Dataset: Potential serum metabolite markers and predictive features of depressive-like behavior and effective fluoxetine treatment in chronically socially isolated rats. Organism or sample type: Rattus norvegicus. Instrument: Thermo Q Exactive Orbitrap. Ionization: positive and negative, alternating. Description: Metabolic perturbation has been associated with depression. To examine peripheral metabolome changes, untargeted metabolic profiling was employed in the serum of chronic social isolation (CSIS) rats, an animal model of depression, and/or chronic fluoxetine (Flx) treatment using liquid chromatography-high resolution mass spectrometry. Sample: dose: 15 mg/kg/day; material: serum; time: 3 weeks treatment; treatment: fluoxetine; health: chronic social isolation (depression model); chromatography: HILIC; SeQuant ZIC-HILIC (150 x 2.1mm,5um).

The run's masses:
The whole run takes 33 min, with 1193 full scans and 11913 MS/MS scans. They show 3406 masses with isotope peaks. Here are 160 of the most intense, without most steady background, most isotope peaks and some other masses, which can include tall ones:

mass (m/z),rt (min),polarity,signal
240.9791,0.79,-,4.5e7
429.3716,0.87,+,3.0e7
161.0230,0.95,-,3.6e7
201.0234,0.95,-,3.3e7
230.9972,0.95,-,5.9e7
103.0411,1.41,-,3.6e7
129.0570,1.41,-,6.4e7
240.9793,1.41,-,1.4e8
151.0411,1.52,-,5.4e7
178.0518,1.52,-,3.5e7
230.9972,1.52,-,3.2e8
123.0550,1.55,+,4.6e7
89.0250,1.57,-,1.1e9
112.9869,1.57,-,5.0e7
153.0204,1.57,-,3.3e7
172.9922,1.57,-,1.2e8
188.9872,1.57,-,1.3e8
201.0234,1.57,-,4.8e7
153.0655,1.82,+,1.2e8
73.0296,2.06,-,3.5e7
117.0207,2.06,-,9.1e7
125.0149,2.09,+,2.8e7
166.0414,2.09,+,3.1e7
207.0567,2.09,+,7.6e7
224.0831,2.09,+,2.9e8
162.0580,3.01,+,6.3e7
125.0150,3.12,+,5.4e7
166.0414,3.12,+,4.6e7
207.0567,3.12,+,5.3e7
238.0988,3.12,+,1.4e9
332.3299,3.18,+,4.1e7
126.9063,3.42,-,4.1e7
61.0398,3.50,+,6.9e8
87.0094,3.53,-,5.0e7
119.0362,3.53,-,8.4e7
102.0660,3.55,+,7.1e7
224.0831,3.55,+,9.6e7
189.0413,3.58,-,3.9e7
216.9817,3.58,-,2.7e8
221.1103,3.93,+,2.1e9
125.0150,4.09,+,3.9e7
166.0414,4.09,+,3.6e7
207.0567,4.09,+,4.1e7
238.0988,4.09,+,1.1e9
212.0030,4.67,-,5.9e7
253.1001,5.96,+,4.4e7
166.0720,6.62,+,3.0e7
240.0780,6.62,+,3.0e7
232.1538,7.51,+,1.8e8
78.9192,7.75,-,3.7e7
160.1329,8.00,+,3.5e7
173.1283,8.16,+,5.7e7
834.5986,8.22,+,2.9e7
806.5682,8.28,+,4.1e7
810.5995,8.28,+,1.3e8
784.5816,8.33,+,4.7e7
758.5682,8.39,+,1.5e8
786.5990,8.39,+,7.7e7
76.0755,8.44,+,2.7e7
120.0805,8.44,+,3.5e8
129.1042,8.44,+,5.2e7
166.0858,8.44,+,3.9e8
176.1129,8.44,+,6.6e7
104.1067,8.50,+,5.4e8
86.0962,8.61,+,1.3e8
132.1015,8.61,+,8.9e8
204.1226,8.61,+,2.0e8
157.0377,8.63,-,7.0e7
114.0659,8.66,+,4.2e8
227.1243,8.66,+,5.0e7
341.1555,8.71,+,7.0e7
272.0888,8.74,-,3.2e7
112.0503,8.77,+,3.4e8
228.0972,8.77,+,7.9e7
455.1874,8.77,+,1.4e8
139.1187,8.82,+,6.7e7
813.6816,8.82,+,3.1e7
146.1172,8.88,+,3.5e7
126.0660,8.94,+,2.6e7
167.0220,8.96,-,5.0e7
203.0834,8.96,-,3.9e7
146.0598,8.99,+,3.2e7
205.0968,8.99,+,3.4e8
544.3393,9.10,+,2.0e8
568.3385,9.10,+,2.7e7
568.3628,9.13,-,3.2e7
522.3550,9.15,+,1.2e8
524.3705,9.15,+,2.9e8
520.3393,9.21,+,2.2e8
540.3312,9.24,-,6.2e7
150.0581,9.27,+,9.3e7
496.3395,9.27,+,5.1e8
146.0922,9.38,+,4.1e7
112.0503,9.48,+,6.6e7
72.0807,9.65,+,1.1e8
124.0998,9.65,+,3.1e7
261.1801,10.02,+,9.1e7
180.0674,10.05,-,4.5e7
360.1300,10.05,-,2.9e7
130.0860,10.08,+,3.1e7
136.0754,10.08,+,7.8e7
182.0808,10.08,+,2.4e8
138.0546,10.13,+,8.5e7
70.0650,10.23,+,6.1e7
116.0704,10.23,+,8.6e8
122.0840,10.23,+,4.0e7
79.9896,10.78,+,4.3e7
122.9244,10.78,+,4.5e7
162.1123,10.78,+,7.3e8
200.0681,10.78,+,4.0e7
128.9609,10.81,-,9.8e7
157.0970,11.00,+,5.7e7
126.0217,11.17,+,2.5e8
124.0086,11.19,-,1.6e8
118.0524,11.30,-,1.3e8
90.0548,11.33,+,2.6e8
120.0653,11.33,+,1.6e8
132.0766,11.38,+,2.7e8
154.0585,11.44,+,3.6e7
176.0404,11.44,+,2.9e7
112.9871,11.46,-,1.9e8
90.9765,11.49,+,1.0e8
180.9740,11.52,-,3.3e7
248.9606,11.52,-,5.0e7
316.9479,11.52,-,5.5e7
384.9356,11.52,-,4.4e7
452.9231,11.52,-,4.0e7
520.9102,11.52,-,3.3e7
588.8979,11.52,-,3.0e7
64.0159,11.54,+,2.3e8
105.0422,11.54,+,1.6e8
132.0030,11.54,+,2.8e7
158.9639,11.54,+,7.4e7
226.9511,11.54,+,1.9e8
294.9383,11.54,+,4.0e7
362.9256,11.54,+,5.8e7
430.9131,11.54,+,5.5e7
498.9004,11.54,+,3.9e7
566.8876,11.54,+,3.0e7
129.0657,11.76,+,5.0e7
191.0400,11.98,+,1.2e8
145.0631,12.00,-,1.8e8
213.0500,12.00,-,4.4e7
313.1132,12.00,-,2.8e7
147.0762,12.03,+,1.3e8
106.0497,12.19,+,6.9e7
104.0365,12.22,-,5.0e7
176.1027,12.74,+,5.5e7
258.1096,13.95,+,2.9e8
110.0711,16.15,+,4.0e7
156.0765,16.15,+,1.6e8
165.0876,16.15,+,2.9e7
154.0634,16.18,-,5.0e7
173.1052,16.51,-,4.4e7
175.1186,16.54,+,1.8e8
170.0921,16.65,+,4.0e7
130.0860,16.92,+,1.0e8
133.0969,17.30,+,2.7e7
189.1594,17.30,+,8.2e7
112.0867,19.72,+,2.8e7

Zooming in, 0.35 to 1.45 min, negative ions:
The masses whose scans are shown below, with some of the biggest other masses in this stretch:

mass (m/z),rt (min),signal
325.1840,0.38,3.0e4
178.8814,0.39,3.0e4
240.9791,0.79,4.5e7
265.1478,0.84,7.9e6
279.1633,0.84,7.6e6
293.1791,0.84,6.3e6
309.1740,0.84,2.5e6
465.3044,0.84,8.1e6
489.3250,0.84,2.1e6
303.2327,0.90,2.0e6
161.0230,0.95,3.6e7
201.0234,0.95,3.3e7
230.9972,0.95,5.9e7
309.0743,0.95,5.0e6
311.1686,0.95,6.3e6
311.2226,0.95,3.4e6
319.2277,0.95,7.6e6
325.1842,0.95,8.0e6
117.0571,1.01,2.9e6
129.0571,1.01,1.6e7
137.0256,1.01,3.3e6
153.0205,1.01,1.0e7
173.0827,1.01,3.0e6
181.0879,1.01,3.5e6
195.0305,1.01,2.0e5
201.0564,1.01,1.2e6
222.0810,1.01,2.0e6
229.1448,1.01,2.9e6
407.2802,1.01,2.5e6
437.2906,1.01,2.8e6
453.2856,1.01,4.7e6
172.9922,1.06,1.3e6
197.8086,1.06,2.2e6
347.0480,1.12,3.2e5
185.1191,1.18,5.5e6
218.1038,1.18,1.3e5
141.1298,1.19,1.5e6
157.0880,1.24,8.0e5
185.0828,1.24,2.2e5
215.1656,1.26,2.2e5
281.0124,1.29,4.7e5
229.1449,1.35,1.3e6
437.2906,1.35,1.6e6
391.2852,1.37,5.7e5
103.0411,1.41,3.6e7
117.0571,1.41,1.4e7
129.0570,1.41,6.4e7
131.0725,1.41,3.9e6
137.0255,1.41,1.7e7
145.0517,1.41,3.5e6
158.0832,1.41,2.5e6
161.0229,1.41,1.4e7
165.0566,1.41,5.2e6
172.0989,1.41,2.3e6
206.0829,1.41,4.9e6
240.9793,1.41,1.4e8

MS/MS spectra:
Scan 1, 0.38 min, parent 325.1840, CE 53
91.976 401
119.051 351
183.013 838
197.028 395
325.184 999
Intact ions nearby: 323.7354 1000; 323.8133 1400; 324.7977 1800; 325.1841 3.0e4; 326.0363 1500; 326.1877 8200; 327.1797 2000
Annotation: Likely formula C18H30O3S ([M-H]-, ion C18H29O3S-). Likely class: Benzene and substituted derivatives.
Possible structures for C18H30O3S [M-H]- (probability): 4-dodecan-3-ylbenzenesulfonic acid, CCCCCCCCCC(CC)c1ccc(S(=O)(=O)O)cc1: 27% | 4-dodecan-5-ylbenzenesulfonic acid, CCCCCCCC(CCCC)c1ccc(S(=O)(=O)O)cc1: 15% | Dodecylbenzenesulfonic acid, CCCCCCCCCCCCc1ccc(S(=O)(=O)O)cc1: 12% | 4-dodecan-4-ylbenzenesulfonic acid, CCCCCCCCC(CCC)c1ccc(S(=O)(=O)O)cc1: 5% | 4-dodecan-6-ylbenzenesulfonic acid, CCCCCCC(CCCCC)c1ccc(S(=O)(=O)O)cc1: 5% | none of these: 36%
Annotated peaks: 119.051 C8H7O- | 183.013 C8H7O3S- (loss of C10H22) | 197.028 C9H9O3S- (loss of C9H20) | 325.184 precursor

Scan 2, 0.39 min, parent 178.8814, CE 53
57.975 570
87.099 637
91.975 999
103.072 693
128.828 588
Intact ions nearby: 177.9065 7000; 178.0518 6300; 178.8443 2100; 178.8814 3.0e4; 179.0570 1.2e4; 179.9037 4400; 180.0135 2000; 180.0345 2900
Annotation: Likely inorganic or metal-containing ion.

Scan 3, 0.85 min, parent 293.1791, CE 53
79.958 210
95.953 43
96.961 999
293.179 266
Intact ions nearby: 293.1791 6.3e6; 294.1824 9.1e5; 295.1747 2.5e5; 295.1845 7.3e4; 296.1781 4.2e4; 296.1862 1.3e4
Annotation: Likely formula C14H30O4S ([M-H]-, ion C14H29O4S-).
Annotated peaks: 96.961 HO4S- (loss of C14H28) | 293.179 precursor

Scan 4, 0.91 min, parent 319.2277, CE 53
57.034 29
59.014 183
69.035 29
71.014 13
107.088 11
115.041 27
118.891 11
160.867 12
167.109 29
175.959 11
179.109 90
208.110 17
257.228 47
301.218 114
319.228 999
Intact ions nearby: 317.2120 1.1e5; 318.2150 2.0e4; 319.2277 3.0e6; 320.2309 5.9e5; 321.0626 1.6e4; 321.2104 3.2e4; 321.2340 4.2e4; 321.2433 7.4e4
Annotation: C20H32O3, [M-H]-: FA 20:4;O or an isomer (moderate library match).
Annotated peaks: 59.014 C2H3O2- | 69.035 C4H5O- | 179.109 C11H15O2- (loss of C9H16O) | 257.228 C19H29- (loss of CH2O3) | 301.218 C20H29O2- (loss of H2O) | 319.228 precursor

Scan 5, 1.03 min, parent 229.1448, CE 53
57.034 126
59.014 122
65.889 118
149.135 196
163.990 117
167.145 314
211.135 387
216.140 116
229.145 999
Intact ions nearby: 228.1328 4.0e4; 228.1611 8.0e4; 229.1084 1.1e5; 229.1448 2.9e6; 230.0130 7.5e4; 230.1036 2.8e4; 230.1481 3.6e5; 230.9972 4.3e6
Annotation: Likely formula C12H22O4 ([M-H]-, ion C12H21O4-).
Possible structures for C12H22O4 [M-H]- (probability): Dodecanedioic acid, O=C(O)CCCCCCCCCCC(=O)O: 22% | none of these: 78%
Annotated peaks: 57.034 C3H5O- (loss of C9H16O3) | 59.014 C2H3O2- (loss of C10H18O2) | 149.135 C11H17- (loss of CH4O4) | 167.145 C11H19O- (loss of CH2O3) | 211.135 C12H19O3- (loss of H2O) | 229.145 precursor

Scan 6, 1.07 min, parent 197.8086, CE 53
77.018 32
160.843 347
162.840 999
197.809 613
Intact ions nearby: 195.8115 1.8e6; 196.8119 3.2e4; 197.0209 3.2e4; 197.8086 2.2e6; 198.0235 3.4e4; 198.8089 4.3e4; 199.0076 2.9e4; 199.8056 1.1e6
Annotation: Likely inorganic or metal-containing ion. A better scan would help confirm this.

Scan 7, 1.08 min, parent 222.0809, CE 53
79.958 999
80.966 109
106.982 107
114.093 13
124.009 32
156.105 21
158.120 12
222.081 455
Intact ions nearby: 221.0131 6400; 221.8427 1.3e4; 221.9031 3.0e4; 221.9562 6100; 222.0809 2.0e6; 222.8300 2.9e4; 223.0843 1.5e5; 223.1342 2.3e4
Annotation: Likely inorganic or metal-containing ion.

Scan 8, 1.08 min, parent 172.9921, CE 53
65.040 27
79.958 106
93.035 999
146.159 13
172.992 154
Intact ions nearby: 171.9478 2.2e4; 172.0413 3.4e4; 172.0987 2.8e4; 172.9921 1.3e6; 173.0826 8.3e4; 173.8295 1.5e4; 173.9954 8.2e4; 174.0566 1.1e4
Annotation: Likely formula C6H6O4S ([M-H]-, ion C6H5O4S-).
Possible structures for C6H6O4S [M-H]- (probability): O-phenolsulfonic acid, O=S(=O)(O)c1ccccc1O: 20% | Phenylsulfate, O=S(=O)(O)Oc1ccccc1: 18% | Phenolsulfonic acid, O=S(=O)(O)c1ccc(O)cc1: 9% | m-Phenolsulfonic acid, O=S(=O)(O)c1cccc(O)c1: 9% | 4-oxocyclohexa-1,5-diene-1-sulfonic acid, O=C1C=CC(S(=O)(=O)O)=CC1: 8% | none of these: 36%
Annotated peaks: 93.035 C6H5O- (loss of SO3) | 172.992 precursor

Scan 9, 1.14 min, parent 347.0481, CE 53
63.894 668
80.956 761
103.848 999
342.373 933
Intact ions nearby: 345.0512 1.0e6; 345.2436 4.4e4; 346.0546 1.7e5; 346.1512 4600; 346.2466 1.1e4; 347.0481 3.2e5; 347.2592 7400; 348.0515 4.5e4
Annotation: Likely inorganic or metal-containing ion.

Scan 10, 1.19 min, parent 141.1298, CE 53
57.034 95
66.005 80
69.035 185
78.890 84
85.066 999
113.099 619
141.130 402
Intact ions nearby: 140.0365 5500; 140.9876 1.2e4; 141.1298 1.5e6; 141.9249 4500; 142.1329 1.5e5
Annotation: Mass differences fit C2H4 to 113.099. No formula scored well. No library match.

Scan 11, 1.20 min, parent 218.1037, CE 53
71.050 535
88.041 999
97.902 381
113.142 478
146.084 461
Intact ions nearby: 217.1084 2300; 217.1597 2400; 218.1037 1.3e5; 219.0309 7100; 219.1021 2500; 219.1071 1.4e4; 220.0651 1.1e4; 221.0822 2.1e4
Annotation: [M-H]- of C9H17NO5; best candidate, uncertain: pantothenic acid, CC(C)(CO)C(O)C(=O)NCCC(=O)O. A better scan would help confirm this.
Possible structures for C9H17NO5 [M-H]- (probability): pantothenic acid, CC(C)(CO)C(O)C(=O)NCCC(=O)O: 69% | CC(C)(CO)C(O)C(=O)OCCC(N)=O: 6% | none of these: 25%
Annotated peaks: 71.050 C4H7O- (loss of C5H9NO4) | 88.041 C3H6NO2- (loss of C6H10O3)

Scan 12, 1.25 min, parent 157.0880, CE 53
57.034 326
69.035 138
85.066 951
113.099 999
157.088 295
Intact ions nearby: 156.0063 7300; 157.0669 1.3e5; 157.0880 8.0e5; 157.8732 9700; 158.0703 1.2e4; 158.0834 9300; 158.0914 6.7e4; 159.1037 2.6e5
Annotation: Tentative composition C8H13O3-.
Possible structures for C8H14O3 [M-H]- (probability): 3-Oxooctanoic acid, CCCCCC(=O)CC(=O)O: 9% | 3-Oxovalproic acid, CCCC(C(=O)O)C(=O)CC: 4% | none of these: 87%
Annotated peaks: 57.034 C3H5O- (loss of C5H8O2) | 69.035 C4H5O- (loss of C4H8O2) | 85.066 C5H9O- (loss of C3H4O2) | 157.088 precursor

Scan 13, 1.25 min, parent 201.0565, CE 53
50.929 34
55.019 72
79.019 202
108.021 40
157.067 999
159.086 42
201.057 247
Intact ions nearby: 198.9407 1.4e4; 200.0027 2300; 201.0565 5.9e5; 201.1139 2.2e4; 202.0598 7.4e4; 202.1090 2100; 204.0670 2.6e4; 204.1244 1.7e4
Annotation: Mass differences fit CO2 to 157.067. No formula scored well. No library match.

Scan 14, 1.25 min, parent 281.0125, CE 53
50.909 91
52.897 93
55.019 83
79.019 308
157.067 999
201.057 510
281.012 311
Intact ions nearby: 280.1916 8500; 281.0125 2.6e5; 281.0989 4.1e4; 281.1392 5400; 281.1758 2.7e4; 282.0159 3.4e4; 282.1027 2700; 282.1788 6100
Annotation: Tentative composition C12H9O6S-.
Annotated peaks: 55.019 C3H3O- | 79.019 C5H3O- | 157.067 C11H9O- (loss of CO5S) | 201.057 C12H9O3- (loss of SO3) | 281.012 precursor

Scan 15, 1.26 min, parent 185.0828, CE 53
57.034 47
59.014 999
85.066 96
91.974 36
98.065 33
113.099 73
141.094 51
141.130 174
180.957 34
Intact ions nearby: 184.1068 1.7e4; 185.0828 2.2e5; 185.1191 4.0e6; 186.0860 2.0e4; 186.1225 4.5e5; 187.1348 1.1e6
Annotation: No formula scored well. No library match. The spectrum may be mixed.

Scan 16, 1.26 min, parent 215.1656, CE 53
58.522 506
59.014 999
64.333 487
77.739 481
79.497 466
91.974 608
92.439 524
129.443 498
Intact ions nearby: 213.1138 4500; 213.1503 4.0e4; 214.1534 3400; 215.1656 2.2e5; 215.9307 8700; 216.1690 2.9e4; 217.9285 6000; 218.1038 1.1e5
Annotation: Likely formula C12H24O3 ([M-H]-, ion C12H23O3-). Some main peaks are unassigned, so the spectrum may be mixed.

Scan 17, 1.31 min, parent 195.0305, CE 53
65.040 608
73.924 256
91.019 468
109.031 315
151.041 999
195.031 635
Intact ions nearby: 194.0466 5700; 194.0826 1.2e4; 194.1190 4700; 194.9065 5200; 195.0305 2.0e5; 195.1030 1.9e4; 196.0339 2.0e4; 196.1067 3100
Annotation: Likely formula C9H8O5 ([M-H]-, ion C9H7O5-).
Possible structures for C9H8O5 [M-H]- (probability): (3-carboxyoxyphenyl) acetate, CC(=O)Oc1cccc(OC(=O)O)c1: 16% | none of these: 84%
Annotated peaks: 65.040 C5H5- (loss of C4H2O5) | 151.041 C8H7O3- (loss of CO2) | 195.031 precursor

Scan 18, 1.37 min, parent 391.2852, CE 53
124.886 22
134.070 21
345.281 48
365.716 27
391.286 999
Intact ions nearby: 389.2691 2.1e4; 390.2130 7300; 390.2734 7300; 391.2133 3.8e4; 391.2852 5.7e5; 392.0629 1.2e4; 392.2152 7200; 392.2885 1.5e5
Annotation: Tentative composition C24H39O4-.

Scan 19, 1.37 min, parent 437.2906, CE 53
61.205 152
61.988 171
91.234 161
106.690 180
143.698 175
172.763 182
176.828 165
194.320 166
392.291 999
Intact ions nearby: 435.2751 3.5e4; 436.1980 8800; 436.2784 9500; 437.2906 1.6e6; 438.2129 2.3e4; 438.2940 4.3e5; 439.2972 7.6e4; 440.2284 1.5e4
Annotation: The ion is C25H41O6-. A better scan would help confirm this. Some main peaks are unassigned, so the spectrum may be mixed.

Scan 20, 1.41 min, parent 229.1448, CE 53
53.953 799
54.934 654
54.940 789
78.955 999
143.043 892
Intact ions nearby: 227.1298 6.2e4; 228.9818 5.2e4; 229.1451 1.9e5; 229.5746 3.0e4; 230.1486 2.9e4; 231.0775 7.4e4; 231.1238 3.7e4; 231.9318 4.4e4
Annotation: Tentative composition C12H21O4-. A better scan would help confirm this. Some main peaks are unassigned, so the spectrum may be mixed.

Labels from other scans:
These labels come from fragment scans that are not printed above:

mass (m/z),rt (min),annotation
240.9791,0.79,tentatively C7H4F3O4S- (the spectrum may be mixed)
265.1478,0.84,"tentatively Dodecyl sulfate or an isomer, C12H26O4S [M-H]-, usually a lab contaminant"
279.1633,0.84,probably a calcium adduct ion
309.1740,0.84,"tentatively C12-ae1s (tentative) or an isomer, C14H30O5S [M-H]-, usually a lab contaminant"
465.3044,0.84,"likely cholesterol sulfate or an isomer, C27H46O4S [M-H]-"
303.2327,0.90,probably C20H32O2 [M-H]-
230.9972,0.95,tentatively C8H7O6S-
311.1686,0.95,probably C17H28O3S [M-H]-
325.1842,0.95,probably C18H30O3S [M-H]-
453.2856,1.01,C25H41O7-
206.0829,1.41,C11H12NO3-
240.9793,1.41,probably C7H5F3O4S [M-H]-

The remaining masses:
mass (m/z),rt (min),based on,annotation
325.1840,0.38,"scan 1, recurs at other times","probably C18H30O3S [M-H]- (perhaps background, or a peak's tail)"
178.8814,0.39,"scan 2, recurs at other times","probably an inorganic or metal-containing ion (perhaps background, or a peak's tail)"
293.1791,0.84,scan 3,probably C14H30O4S [M-H]-
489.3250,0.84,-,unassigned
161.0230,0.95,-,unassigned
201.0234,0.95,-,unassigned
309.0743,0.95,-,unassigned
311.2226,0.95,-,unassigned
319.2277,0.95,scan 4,"tentatively FA 20:4;O or an isomer, C20H32O3 [M-H]-"
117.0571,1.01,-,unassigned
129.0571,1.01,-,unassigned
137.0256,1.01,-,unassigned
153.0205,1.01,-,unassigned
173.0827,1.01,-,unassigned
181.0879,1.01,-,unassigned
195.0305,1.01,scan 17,probably C9H8O5 [M-H]-
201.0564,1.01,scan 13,unassigned
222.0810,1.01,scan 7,probably an inorganic or metal-containing ion
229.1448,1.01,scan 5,probably C12H22O4 [M-H]-
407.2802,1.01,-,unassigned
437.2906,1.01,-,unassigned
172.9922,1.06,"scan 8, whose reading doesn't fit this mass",unassigned
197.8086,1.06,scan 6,probably an inorganic or metal-containing ion
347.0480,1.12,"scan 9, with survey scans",probably an isotope peak of 345.0512
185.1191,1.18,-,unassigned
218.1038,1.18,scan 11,"tentatively pantothenic acid, C9H17NO5 [M-H]-"
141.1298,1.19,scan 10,unassigned
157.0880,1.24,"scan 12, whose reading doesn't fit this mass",unassigned
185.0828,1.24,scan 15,unassigned
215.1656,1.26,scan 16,probably C12H24O3 [M-H]- (the spectrum may be mixed)
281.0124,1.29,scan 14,tentatively C12H9O6S-
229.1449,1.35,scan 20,tentatively C12H21O4- (the spectrum may be mixed)
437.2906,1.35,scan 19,probably C25H41O6- (the spectrum may be mixed)
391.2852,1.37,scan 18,tentatively C24H39O4-
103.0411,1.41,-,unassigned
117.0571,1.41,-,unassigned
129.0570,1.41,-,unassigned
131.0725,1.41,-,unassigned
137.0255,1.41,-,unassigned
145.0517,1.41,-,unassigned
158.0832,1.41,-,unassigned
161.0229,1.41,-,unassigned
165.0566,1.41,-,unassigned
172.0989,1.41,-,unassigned